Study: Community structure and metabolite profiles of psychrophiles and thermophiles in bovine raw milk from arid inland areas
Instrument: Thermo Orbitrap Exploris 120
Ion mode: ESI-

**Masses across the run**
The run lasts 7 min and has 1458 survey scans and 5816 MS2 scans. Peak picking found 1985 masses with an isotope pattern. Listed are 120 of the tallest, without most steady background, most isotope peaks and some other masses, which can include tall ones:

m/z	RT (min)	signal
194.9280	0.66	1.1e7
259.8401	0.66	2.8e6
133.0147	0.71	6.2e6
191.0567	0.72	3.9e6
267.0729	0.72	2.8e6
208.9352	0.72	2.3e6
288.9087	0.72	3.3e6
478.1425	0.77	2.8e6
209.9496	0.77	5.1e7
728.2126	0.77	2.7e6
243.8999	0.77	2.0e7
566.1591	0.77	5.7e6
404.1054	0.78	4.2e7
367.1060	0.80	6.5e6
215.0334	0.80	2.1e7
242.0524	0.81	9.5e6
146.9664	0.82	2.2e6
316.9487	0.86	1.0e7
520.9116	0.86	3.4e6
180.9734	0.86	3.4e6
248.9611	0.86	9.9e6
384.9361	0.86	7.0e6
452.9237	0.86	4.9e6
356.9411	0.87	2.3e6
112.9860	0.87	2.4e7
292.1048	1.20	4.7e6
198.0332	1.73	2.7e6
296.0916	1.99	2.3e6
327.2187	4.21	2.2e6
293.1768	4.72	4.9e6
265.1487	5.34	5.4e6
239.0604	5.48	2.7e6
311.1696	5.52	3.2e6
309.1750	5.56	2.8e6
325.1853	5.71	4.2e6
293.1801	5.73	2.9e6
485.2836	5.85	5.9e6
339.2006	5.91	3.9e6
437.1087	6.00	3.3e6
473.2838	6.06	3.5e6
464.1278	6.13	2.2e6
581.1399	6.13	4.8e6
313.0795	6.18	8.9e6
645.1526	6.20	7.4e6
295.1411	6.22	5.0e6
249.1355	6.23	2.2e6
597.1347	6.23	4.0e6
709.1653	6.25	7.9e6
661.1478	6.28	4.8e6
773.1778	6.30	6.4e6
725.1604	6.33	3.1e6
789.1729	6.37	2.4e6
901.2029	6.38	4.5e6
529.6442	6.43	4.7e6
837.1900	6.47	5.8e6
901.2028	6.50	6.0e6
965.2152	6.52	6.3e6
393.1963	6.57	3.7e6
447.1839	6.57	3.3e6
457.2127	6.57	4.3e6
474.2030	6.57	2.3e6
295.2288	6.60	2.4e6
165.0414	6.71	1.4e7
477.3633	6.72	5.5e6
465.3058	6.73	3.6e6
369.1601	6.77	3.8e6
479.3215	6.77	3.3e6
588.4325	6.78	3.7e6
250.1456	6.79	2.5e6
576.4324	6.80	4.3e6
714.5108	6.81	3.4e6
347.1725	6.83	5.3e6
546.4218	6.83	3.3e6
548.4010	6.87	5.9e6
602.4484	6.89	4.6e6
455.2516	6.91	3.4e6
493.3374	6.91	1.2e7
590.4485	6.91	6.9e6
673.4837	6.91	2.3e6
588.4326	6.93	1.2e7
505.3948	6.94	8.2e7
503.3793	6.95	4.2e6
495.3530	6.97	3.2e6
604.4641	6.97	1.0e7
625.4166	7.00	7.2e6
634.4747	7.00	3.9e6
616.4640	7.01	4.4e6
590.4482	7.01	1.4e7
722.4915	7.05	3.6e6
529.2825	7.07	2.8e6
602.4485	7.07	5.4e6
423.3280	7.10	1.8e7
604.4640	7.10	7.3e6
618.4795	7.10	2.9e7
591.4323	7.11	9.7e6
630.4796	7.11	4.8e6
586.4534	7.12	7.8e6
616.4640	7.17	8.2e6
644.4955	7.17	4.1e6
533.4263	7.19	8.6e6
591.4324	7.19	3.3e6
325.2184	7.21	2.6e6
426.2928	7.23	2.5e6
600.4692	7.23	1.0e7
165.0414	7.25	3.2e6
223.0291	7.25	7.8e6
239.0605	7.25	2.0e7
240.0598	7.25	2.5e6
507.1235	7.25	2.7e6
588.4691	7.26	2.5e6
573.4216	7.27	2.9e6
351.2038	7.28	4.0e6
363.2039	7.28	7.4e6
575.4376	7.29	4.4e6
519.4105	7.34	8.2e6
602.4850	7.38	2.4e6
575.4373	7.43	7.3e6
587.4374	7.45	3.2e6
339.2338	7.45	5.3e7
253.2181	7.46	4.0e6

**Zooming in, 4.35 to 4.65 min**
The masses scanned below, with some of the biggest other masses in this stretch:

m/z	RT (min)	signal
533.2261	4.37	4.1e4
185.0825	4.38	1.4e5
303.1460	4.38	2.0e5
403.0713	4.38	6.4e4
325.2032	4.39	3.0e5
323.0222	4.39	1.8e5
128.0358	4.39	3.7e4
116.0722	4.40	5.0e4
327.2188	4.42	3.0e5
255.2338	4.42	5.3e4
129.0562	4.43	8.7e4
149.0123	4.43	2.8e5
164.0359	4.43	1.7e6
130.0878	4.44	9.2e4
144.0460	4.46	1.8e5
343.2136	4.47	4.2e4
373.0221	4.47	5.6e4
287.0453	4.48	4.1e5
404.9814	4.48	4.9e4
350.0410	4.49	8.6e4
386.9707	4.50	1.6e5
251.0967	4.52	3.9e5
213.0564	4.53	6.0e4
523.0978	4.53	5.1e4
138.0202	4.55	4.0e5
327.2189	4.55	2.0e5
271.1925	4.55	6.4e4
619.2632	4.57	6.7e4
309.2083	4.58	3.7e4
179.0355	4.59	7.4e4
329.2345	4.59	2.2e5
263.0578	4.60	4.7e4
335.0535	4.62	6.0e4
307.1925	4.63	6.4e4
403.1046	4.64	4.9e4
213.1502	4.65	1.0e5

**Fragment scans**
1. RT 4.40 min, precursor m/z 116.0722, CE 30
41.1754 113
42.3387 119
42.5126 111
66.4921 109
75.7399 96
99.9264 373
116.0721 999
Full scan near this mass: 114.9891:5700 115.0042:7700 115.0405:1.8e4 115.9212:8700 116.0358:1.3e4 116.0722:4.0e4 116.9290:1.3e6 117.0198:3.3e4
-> Composition C5H10NO2-; not identified further. A better scan would help confirm this.

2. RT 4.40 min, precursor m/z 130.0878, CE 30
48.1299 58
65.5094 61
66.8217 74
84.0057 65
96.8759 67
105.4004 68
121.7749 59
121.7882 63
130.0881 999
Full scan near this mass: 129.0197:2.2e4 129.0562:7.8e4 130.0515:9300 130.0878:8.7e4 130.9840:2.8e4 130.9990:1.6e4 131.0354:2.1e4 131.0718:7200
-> Composition C6H12NO2-; not identified further. A better scan would help confirm this.

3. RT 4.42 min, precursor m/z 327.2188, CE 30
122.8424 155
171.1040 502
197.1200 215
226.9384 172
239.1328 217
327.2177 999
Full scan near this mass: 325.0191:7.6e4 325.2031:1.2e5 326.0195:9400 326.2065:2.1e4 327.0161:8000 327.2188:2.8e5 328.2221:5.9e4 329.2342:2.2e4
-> C18H31O5-; most likely C18H32O5 as [M-H]-. No structure assigned.
Annotated peaks: m/z 327.2177 C18H31O5- (precursor); m/z 197.1200 C11H17O3-; m/z 171.1040 C9H15O3-

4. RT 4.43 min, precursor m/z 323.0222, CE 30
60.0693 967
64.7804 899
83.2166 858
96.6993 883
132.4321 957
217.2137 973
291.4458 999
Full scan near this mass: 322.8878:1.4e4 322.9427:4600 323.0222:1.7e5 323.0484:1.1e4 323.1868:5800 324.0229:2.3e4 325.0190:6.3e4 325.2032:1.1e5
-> Likely inorganic or metal-containing ion. A better scan would help confirm this.

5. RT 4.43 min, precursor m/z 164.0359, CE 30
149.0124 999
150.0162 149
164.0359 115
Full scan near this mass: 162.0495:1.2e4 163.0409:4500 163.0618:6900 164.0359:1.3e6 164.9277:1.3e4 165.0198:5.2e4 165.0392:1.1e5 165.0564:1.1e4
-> C8H6NO3-; most likely C8H7NO3 as [M-H]-. No structure assigned.

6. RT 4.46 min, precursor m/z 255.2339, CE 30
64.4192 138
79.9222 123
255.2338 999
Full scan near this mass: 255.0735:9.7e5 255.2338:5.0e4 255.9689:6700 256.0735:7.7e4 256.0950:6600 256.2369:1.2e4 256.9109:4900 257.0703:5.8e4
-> Tentative composition C16H31O2-. A better scan would help confirm this. The spectrum may be mixed.

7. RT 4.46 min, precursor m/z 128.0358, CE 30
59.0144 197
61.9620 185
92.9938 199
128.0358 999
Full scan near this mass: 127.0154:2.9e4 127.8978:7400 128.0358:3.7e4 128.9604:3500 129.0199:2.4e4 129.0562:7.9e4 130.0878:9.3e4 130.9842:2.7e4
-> Tentative composition C5H6NO3-.

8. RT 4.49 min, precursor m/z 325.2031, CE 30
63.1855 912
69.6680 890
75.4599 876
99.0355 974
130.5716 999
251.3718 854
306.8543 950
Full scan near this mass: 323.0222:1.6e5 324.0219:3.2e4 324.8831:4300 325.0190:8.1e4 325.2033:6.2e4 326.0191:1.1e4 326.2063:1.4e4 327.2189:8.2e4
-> Composition C18H29O5-; not identified further. A better scan would help confirm this. Some main peaks are unassigned, so the spectrum may be mixed. The spectrum may be mixed.

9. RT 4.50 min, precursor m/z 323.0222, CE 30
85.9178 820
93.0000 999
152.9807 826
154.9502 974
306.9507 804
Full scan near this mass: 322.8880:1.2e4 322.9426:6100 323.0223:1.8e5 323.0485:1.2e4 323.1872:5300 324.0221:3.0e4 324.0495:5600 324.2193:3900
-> Likely inorganic or metal-containing ion.

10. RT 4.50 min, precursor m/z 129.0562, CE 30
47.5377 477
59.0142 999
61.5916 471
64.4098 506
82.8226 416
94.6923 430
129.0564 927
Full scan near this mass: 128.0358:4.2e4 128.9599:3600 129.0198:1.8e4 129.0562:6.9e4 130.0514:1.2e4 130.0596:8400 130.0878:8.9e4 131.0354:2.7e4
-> Composition C6H9O3-; not identified further. A better scan would help confirm this.

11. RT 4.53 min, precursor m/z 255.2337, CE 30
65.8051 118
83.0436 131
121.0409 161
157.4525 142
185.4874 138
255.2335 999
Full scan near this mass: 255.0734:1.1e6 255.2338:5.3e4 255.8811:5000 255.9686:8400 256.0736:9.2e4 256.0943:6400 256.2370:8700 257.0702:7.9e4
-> Tentative composition C16H31O2-. A better scan would help confirm this. The spectrum may be mixed.

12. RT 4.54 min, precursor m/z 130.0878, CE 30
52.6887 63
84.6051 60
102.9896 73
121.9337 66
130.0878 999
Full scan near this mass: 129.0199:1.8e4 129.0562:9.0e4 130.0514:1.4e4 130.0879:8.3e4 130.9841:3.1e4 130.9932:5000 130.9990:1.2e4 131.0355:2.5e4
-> Composition C6H12NO2-; not identified further. A better scan would help confirm this.

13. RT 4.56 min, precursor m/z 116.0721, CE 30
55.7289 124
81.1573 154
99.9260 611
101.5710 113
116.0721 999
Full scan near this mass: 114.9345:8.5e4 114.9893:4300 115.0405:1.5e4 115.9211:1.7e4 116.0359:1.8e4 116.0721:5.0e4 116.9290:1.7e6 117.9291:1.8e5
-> Composition C5H10NO2-; not identified further. A better scan would help confirm this.

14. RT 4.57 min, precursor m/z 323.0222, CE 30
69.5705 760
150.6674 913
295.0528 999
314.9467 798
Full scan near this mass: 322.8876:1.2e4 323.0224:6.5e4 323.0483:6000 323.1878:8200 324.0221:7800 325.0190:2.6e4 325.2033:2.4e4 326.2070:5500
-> Likely inorganic or metal-containing ion. A better scan would help confirm this.

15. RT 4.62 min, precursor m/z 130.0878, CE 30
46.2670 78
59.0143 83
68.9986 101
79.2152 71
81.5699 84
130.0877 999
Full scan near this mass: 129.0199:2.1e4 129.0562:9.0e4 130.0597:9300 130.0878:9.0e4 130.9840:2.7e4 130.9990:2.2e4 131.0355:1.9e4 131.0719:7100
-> Composition C6H12NO2-; not identified further. A better scan would help confirm this.

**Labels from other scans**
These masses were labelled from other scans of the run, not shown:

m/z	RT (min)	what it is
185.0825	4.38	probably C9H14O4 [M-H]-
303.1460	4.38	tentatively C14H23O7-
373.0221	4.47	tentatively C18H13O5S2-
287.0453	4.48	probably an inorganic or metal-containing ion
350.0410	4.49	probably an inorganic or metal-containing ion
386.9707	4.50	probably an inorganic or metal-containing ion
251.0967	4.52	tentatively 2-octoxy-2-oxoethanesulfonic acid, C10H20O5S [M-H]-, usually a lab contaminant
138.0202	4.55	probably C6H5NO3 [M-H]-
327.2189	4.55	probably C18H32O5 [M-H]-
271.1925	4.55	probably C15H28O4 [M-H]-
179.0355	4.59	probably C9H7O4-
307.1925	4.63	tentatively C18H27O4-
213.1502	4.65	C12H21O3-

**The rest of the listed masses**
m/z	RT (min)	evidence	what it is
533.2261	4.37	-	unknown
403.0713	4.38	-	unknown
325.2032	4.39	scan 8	probably C18H29O5- (the spectrum may be mixed)
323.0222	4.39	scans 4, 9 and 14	probably an inorganic or metal-containing ion
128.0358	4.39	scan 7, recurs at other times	tentatively C5H6NO3- (perhaps background, or a peak's tail)
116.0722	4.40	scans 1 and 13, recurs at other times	probably C5H10NO2- (perhaps background, or a peak's tail)
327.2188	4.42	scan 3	probably C18H32O5 [M-H]-
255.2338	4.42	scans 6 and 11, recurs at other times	tentatively C16H31O2- (the spectrum may be mixed) (perhaps background, or a peak's tail)
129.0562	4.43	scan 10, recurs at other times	probably C6H9O3- (perhaps background, or a peak's tail)
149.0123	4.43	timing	probably an in-source fragment of the molecule that gives 164.0359 (C8H7NO3)
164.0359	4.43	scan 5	probably C8H7NO3 [M-H]-
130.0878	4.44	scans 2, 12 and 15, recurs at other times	probably C6H12NO2- (perhaps background, or a peak's tail)
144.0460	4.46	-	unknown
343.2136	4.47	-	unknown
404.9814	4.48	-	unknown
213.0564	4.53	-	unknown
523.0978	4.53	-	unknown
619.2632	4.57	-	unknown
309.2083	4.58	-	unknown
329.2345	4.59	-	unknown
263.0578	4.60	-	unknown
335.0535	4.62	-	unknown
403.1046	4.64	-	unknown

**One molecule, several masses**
- At 4.43 min, 2 masses probably come from one molecule, C8H7NO3: 164.0359 [M-H]- and 149.0123 fragment.